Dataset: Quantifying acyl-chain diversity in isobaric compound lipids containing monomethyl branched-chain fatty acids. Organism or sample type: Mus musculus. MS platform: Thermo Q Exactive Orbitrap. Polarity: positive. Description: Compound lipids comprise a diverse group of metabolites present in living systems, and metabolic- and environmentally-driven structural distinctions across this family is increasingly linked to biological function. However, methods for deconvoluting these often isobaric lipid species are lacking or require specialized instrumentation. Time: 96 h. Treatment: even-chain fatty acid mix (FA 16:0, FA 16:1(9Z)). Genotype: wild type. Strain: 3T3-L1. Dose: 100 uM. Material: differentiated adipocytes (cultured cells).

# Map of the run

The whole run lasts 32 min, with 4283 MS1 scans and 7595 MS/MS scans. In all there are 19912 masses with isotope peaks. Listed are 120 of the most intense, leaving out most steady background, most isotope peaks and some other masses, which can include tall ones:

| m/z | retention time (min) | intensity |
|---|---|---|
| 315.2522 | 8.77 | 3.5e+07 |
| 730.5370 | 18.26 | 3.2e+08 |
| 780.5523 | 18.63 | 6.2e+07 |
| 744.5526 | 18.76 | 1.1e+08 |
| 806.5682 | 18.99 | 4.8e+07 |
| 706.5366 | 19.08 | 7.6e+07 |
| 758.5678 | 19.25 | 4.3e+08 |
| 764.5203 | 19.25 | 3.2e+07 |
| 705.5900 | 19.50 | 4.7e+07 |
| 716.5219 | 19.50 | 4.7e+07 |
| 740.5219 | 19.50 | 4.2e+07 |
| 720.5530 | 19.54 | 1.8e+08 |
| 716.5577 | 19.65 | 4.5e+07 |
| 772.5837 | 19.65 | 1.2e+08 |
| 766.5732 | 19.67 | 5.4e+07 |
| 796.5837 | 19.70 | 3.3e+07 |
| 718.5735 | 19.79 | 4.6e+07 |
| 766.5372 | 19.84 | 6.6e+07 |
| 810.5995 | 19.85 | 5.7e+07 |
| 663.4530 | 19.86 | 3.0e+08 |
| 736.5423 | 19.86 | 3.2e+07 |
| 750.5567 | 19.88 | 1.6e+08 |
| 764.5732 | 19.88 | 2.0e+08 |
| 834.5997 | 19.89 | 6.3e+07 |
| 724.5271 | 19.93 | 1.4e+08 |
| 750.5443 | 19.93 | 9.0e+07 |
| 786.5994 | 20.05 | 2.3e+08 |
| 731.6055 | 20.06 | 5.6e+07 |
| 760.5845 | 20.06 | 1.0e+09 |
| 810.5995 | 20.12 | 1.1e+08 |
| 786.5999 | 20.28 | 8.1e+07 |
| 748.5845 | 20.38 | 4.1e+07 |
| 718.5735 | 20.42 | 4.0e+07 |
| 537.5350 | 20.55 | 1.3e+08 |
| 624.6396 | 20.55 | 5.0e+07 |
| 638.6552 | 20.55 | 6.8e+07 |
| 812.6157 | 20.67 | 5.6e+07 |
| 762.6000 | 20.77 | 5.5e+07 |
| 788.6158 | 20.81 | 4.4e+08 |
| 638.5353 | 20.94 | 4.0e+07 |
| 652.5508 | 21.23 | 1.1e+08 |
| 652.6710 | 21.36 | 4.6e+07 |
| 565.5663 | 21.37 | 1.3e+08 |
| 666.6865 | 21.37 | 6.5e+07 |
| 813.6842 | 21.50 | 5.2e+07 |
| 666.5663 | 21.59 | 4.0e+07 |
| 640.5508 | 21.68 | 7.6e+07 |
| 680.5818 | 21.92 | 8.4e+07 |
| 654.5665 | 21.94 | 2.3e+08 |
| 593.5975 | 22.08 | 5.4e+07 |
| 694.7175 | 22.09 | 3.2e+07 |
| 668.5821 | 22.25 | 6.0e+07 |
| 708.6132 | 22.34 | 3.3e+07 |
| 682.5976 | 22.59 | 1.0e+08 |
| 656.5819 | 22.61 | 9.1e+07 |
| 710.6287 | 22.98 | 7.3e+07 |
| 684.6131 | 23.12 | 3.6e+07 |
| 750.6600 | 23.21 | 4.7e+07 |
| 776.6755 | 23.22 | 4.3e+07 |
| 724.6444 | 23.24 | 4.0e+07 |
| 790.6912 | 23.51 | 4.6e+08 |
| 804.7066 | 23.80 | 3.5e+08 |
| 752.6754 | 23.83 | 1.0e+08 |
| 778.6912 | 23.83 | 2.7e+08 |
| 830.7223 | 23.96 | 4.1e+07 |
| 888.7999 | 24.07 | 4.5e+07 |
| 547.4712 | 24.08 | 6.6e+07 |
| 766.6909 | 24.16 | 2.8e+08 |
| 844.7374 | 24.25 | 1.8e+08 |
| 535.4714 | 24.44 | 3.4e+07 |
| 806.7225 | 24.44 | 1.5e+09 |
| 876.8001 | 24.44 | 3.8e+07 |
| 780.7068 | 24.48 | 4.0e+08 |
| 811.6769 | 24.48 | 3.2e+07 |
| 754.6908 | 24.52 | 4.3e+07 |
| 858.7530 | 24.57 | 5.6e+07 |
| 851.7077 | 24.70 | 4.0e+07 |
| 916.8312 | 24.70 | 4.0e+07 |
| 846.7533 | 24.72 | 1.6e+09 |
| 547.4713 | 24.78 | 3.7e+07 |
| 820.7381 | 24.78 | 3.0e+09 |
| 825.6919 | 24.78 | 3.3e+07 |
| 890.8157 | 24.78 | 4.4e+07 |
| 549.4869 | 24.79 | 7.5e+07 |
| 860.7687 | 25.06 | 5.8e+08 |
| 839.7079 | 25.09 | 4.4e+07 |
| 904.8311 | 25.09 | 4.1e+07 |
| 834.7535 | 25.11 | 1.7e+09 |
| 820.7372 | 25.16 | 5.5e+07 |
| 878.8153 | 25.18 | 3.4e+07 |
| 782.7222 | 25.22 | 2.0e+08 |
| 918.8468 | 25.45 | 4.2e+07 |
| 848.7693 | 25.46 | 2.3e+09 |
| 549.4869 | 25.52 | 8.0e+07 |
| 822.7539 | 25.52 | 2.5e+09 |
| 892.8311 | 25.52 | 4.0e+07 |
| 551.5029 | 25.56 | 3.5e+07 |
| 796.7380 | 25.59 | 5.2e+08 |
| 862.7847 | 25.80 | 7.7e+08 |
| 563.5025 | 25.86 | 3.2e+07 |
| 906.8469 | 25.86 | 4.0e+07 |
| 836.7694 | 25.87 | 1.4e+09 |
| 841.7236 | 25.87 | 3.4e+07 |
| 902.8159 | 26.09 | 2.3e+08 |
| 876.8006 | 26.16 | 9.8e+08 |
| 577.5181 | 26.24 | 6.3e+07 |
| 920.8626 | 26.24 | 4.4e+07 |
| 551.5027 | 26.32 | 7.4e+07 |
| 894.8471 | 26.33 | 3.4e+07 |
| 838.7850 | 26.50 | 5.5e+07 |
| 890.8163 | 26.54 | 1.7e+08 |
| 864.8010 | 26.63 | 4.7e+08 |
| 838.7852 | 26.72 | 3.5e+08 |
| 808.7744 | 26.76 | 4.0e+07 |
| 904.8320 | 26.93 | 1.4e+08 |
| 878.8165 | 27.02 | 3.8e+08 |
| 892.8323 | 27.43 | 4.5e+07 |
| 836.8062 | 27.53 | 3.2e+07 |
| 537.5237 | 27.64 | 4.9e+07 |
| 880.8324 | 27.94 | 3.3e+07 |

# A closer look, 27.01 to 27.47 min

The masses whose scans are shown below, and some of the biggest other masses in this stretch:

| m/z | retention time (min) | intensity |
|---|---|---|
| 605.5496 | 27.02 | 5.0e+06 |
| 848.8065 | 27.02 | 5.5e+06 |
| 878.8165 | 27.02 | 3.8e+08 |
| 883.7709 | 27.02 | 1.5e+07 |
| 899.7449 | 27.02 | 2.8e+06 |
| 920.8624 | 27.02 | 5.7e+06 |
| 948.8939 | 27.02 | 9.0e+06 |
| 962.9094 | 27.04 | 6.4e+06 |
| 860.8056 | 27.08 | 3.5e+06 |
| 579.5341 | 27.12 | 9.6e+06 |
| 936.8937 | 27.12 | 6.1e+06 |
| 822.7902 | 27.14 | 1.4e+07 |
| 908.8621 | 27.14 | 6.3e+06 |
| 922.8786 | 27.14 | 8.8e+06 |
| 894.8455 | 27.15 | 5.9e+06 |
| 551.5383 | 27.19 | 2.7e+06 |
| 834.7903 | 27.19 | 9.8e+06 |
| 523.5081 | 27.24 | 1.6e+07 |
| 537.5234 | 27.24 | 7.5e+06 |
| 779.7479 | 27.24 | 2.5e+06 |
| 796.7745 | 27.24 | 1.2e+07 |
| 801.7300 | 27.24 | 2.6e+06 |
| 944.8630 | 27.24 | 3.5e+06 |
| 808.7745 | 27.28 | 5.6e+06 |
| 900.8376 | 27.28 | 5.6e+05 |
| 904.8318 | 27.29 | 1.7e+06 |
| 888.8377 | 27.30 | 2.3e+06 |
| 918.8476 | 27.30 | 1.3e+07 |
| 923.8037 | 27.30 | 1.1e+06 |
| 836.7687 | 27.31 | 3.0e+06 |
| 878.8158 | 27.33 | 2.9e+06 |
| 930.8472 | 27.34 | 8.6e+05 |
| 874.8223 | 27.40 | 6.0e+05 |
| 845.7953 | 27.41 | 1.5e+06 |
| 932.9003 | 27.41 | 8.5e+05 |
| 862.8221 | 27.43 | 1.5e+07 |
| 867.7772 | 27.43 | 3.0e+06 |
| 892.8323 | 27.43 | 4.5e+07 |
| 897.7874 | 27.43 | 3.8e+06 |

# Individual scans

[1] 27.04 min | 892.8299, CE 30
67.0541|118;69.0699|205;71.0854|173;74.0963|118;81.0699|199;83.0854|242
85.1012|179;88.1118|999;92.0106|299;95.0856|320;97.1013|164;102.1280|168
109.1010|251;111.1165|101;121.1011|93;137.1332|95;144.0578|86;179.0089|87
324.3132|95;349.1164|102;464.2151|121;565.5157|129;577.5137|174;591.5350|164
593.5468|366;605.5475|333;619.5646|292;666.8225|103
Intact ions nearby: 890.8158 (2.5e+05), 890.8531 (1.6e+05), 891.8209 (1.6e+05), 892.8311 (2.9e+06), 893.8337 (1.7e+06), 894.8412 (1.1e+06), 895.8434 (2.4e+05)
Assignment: Ion formula C56H110NO6+; adduct and structure open. Likely class: Glycerolipids.
Peaks:
- 619.5646: C40H75O4+
- 605.5475: C39H73O4+
- 593.5468: C38H73O4+
- 591.5350: C38H71O4+
- 565.5157: C36H69O4+
- 121.1011: C9H13+
- 111.1165: C8H15+
- 109.1010: C8H13+
- 97.1013: C7H13+
- 95.0856: C7H11+
- 85.1012: C6H13+
- 83.0854: C6H11+
- 81.0699: C6H9+
- 71.0854: C5H11+
- 69.0699: C5H9+
- 67.0541: C5H7+

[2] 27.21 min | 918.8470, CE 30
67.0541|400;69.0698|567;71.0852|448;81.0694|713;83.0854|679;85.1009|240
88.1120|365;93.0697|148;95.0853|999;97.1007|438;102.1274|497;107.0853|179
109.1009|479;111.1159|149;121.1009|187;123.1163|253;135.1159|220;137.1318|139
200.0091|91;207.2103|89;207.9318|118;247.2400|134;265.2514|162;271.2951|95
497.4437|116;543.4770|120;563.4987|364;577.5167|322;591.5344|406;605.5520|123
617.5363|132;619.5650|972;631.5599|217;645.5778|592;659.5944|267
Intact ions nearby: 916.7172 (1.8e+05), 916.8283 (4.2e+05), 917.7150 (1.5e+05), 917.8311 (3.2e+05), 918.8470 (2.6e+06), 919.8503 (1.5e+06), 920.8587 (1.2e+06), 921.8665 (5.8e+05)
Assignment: Ion formula C58H112NO6+; adduct and structure open. Likely class: Glycerolipids.
Peaks:
- 659.5944: C43H79O4+
- 645.5778: C42H77O4+
- 619.5650: C40H75O4+
- 617.5363: C39H71NO4+•
- 591.5344: C38H71O4+
- 577.5167: C37H69O4+
- 265.2514: C18H33O+
- 207.2103: C15H27+
- 137.1318: C10H17+
- 135.1159: C10H15+
- 123.1163: C9H15+
- 121.1009: C9H13+
- 111.1159: C8H15+
- 109.1009: C8H13+
- 107.0853: C8H11+
- 97.1007: C7H13+
- 95.0853: C7H11+
- 93.0697: C7H9+
- 85.1009: C6H13+
- 83.0854: C6H11+
- 81.0694: C6H9+
- 71.0852: C5H11+
- 69.0698: C5H9+
- 67.0541: C5H7+

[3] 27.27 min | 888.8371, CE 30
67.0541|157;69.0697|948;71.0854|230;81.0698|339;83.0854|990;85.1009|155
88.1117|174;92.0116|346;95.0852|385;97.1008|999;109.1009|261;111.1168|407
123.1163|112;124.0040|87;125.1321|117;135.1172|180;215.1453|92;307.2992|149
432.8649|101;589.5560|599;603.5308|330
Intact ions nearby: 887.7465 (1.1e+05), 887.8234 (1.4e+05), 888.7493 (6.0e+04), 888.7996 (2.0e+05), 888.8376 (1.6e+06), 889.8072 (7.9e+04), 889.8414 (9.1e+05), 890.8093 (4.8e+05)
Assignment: Tentative composition C57H110NO5+.
Peaks:
- 603.5308: C39H71O4+
- 307.2992: C21H39O+
- 135.1172: C10H15+
- 125.1321: C9H17+
- 123.1163: C9H15+
- 111.1168: C8H15+
- 109.1009: C8H13+
- 97.1008: C7H13+
- 95.0852: C7H11+
- 85.1009: C6H13+
- 83.0854: C6H11+
- 81.0698: C6H9+
- 71.0854: C5H11+
- 69.0697: C5H9+
- 67.0541: C5H7+

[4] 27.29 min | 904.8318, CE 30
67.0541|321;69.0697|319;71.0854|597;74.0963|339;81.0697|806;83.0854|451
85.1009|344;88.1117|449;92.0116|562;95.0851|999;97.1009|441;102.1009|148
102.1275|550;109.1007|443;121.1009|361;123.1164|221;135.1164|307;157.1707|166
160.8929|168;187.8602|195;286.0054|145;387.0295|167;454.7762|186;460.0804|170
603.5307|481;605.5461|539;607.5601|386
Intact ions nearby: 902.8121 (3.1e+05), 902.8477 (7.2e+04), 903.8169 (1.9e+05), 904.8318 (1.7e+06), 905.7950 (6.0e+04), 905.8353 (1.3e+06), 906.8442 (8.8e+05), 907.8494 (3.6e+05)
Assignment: Ion formula C57H110NO6+; adduct and structure open. Likely class: Glycerolipids.
Peaks:
- 135.1164: C10H15+
- 123.1164: C9H15+
- 121.1009: C9H13+
- 109.1007: C8H13+
- 97.1009: C7H13+
- 95.0851: C7H11+
- 85.1009: C6H13+
- 83.0854: C6H11+
- 81.0697: C6H9+
- 71.0854: C5H11+
- 69.0697: C5H9+
- 67.0541: C5H7+

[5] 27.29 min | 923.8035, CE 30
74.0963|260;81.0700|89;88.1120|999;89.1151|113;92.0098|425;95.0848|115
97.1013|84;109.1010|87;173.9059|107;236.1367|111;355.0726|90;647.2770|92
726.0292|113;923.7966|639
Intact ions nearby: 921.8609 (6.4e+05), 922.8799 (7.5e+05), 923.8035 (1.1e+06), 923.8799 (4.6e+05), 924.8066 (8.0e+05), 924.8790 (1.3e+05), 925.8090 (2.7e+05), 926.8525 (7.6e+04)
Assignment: Ion formula C58H108NaO6+; adduct and structure open. This ion alone may not settle the call. Some main peaks are unassigned, so the spectrum may be mixed.

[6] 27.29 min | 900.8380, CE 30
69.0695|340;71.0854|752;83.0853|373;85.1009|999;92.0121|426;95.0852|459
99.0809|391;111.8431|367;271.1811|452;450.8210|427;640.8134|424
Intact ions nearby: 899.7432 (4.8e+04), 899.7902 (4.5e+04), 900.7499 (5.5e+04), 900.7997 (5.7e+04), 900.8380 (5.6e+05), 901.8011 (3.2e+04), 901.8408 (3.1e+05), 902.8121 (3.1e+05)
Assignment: Tentative composition C58H110NO5+. This ion alone may not settle the call.
Peaks:
- 99.0809: C6H11O+
- 95.0852: C7H11+
- 85.1009: C6H13+
- 83.0853: C6H11+
- 71.0854: C5H11+
- 69.0695: C5H9+

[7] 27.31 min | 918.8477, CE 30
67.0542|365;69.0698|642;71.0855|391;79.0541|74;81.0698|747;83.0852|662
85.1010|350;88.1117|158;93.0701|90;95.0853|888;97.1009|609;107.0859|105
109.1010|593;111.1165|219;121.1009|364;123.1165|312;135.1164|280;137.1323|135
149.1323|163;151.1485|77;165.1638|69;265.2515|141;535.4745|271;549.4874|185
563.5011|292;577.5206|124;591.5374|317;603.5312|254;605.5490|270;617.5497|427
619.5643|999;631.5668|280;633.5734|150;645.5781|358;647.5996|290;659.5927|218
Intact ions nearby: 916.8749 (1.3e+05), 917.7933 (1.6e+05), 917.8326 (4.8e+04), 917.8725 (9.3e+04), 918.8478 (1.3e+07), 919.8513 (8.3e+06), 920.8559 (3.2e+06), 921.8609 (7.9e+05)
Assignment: Ion formula C58H112NO6+; adduct and structure open. Likely class: Glycerolipids.
Peaks:
- 645.5781: C42H77O4+
- 619.5643: C40H75O4+
- 617.5497: C40H73O4+
- 605.5490: C39H73O4+
- 603.5312: C39H71O4+
- 563.5011: C36H67O4+
- 549.4874: C35H65O4+
- 265.2515: C18H33O+
- 165.1638: C12H21+
- 151.1485: C11H19+
- 149.1323: C11H17+
- 137.1323: C10H17+
- 135.1164: C10H15+
- 123.1165: C9H15+
- 121.1009: C9H13+
- 111.1165: C8H15+
- 109.1010: C8H13+
- 107.0859: C8H11+
- 97.1009: C7H13+
- 95.0853: C7H11+
- 93.0701: C7H9+
- 85.1010: C6H13+
- 83.0852: C6H11+
- 81.0698: C6H9+
- 79.0541: C6H7+
- 71.0855: C5H11+
- 69.0698: C5H9+
- 67.0542: C5H7+

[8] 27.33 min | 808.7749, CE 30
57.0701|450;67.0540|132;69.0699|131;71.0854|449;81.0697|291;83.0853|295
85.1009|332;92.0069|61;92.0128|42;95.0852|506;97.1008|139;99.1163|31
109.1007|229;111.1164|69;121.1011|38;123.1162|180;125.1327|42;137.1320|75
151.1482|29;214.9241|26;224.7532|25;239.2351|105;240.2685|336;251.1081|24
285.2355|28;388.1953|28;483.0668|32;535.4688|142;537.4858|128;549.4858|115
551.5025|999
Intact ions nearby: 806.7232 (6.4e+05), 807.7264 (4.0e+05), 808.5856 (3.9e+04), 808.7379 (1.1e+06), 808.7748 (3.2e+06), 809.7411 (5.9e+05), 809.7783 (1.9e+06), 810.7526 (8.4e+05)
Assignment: Tentative composition C51H102NO5+.
Peaks:
- 551.5025: C35H67O4+
- 537.4858: C34H65O4+
- 240.2685: C16H34N+
- 137.1320: C10H17+
- 125.1327: C9H17+
- 123.1162: C9H15+
- 111.1164: C8H15+
- 109.1007: C8H13+
- 97.1008: C7H13+
- 95.0852: C7H11+
- 85.1009: C6H13+
- 83.0853: C6H11+
- 81.0697: C6H9+
- 71.0854: C5H11+
- 69.0699: C5H9+
- 67.0540: C5H7+
- 57.0701: C4H9+

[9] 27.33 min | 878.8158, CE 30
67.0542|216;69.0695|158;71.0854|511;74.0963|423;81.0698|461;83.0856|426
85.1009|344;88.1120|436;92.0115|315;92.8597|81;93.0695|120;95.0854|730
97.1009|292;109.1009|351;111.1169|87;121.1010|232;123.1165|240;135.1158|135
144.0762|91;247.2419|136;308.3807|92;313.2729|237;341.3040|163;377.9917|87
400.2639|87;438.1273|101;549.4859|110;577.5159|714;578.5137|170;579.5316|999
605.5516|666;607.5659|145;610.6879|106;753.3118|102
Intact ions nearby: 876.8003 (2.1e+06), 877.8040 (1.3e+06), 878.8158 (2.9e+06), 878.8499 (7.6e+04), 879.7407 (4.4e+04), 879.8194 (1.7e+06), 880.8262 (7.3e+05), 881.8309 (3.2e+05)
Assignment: Ion formula C55H108NO6+; adduct and structure open. Likely class: Glycerolipids.
Peaks:
- 607.5659: C39H75O4+
- 579.5316: C37H71O4+
- 578.5137: C36H68NO4+
- 577.5159: C37H69O4+
- 549.4859: C35H65O4+
- 341.3040: C21H41O3+
- 313.2729: C19H37O3+
- 247.2419: C18H31+
- 135.1158: C10H15+
- 123.1165: C9H15+
- 121.1010: C9H13+
- 111.1169: C8H15+
- 109.1009: C8H13+
- 97.1009: C7H13+
- 95.0854: C7H11+
- 93.0695: C7H9+
- 85.1009: C6H13+
- 83.0856: C6H11+
- 81.0698: C6H9+
- 71.0854: C5H11+
- 69.0695: C5H9+
- 67.0542: C5H7+

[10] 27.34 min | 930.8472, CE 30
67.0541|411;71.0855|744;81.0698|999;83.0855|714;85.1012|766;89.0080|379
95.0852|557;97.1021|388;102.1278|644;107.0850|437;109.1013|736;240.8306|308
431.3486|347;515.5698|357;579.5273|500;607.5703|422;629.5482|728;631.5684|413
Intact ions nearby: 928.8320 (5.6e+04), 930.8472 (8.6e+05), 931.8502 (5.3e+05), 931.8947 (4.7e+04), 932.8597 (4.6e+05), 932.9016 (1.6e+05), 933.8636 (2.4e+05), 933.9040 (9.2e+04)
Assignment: Ion formula C57H113NNaO6+; adduct and structure open. This ion alone may not settle the call.
Peaks:
- 629.5482: C39H74NaO4+
- 431.3486: C26H48NaO3+
- 109.1013: C8H13+
- 107.0850: C8H11+
- 102.1278: C6H16N+
- 95.0852: C7H11+
- 85.1012: C6H13+
- 83.0855: C6H11+
- 81.0698: C6H9+
- 71.0855: C5H11+
- 67.0541: C5H7+

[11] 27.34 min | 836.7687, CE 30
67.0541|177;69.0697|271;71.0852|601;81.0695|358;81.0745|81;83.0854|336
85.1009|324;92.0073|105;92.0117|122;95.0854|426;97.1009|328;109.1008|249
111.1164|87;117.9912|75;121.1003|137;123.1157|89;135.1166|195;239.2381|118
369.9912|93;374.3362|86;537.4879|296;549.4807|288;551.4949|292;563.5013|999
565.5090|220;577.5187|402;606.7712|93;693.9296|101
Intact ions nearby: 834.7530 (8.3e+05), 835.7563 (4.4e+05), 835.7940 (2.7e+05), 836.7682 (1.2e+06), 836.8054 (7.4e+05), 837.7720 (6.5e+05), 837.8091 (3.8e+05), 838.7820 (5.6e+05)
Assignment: triacylglycerol; TG 49:1; C52H98O6; [M+NH4]+. Sum composition; the individual chains are not resolved.
Peaks:
- 577.5187: C37H69O4+
- 563.5013: C36H67O4+
- 537.4879: C34H65O4+
- 135.1166: C10H15+
- 123.1157: C9H15+
- 121.1003: C9H13+
- 111.1164: C8H15+
- 109.1008: C8H13+
- 97.1009: C7H13+
- 95.0854: C7H11+
- 85.1009: C6H13+
- 83.0854: C6H11+
- 81.0695: C6H9+
- 71.0852: C5H11+
- 69.0697: C5H9+
- 67.0541: C5H7+

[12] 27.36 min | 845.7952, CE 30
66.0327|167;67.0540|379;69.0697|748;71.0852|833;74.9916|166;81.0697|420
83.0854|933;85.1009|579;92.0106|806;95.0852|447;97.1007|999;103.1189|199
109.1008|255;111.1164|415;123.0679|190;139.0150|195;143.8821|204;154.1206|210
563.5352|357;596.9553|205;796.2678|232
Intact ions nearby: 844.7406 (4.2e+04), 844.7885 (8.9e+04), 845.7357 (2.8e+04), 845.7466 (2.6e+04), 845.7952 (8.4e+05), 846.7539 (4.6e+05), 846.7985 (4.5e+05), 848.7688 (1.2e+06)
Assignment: Tentative composition C55H105O5+.
Peaks:
- 111.1164: C8H15+
- 109.1008: C8H13+
- 97.1007: C7H13+
- 95.0852: C7H11+
- 85.1009: C6H13+
- 83.0854: C6H11+
- 81.0697: C6H9+
- 71.0852: C5H11+
- 69.0697: C5H9+
- 67.0540: C5H7+

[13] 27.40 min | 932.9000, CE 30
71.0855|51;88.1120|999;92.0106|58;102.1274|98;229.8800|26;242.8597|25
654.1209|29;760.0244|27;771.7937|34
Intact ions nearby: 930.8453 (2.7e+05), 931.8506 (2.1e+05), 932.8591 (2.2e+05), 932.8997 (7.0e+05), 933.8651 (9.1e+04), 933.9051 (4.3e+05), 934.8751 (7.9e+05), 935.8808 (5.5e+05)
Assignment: Low-mass fragments fit 102.1274 C6H16N+, 88.1120 C5H14N+, 71.0855 C5H11+.

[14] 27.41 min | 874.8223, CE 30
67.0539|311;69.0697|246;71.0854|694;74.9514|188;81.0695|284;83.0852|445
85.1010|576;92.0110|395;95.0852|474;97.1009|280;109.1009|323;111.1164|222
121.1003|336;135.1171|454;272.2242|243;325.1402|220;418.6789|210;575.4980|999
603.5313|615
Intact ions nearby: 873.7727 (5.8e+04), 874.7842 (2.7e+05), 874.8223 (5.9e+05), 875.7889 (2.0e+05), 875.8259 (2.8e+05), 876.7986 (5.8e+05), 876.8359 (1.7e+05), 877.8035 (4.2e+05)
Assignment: Tentative composition C56H108NO5+. A better scan would help confirm this.
Peaks:
- 603.5313: C39H71O4+
- 135.1171: C10H15+
- 121.1003: C9H13+
- 111.1164: C8H15+
- 109.1009: C8H13+
- 97.1009: C7H13+
- 95.0852: C7H11+
- 85.1010: C6H13+
- 83.0852: C6H11+
- 81.0695: C6H9+
- 71.0854: C5H11+
- 69.0697: C5H9+
- 67.0539: C5H7+

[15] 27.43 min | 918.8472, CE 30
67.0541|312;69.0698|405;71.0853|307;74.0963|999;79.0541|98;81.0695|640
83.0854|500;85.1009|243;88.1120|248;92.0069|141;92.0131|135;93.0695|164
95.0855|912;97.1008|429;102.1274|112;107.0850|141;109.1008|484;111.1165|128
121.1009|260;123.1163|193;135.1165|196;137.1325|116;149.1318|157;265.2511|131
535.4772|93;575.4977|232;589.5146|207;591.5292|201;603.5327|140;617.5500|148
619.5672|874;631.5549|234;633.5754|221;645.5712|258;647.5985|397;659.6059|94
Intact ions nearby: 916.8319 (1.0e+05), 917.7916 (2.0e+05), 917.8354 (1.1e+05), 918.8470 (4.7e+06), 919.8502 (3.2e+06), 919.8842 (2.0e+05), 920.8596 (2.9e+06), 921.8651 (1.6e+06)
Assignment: Ion formula C58H112NO6+; adduct and structure open. Likely class: Glycerolipids.
Peaks:
- 617.5500: C40H73O4+
- 603.5327: C39H71O4+
- 265.2511: C18H33O+
- 149.1318: C11H17+
- 137.1325: C10H17+
- 135.1165: C10H15+
- 123.1163: C9H15+
- 121.1009: C9H13+
- 111.1165: C8H15+
- 109.1008: C8H13+
- 107.0850: C8H11+
- 97.1008: C7H13+
- 95.0855: C7H11+
- 93.0695: C7H9+
- 85.1009: C6H13+
- 83.0854: C6H11+
- 81.0695: C6H9+
- 79.0541: C6H7+
- 71.0853: C5H11+
- 69.0698: C5H9+
- 67.0541: C5H7+

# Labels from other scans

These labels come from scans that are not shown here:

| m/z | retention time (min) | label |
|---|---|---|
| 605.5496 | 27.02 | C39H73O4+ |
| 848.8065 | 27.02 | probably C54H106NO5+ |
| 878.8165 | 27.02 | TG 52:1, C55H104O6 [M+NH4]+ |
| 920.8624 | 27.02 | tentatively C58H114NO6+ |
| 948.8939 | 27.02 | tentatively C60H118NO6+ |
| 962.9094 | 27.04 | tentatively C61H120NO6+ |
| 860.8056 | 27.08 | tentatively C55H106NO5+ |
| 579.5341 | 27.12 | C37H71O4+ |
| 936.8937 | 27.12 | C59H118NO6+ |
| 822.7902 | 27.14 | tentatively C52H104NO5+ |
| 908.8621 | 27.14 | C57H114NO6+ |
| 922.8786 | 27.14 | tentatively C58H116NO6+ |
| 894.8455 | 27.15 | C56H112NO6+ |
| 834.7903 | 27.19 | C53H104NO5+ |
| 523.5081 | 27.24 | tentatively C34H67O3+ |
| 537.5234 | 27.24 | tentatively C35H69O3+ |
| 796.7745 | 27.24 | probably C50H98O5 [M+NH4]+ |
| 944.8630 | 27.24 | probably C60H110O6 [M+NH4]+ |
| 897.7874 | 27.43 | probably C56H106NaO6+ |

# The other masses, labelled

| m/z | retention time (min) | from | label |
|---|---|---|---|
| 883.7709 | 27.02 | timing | probably [M+Na]+ of the molecule that gives 878.8165 (TG 52:1) |
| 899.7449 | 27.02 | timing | probably [M+K]+ of the molecule that gives 878.8165 (TG 52:1) |
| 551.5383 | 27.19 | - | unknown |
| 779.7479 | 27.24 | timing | probably [M+H]+ of the molecule that gives 796.7745 (C50H98O5) |
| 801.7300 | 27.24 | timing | probably [M+Na]+ of the molecule that gives 796.7745 (C50H98O5) |
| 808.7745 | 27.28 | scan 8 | tentatively C51H102NO5+ |
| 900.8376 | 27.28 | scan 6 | tentatively C58H110NO5+ |
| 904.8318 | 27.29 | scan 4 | C57H110NO6+ |
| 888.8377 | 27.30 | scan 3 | tentatively C57H110NO5+ |
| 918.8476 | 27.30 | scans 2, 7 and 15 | C58H112NO6+ |
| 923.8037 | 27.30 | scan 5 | probably C58H108NaO6+ (the spectrum may be mixed) |
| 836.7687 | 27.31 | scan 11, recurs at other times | TG 49:1, C52H98O6 [M+NH4]+ (perhaps background, or a peak's tail) |
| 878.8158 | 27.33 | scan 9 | C55H108NO6+ |
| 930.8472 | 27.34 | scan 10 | probably C57H113NNaO6+ |
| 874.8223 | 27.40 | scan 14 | tentatively C56H108NO5+ |
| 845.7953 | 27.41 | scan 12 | tentatively C55H105O5+, which with 867.7772 and 862.8221 fits [M+H]+ of C55H104O5 |
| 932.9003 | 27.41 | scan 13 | unknown |
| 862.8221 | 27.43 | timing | probably [M+NH4]+ of the molecule that gives 845.7953 (tentatively C55H104O5) |
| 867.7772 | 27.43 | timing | probably [M+Na]+ of the molecule that gives 845.7953 (tentatively C55H104O5) |
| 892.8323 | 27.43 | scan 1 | C56H110NO6+ |

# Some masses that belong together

- At 27.02 min, 3 masses probably come from one molecule, TG 52:1 (C55H104O6): 878.8165 [M+NH4]+, 883.7709 [M+Na]+ and 899.7449 [M+K]+.
- At 27.24 min, 3 masses probably come from one molecule, C50H98O5: 796.7745 [M+NH4]+, 779.7479 [M+H]+ and 801.7300 [M+Na]+.
- At 27.41 min, 3 masses probably come from one molecule, C55H104O5: 845.7953 [M+H]+, 867.7772 [M+Na]+ and 862.8221 [M+NH4]+.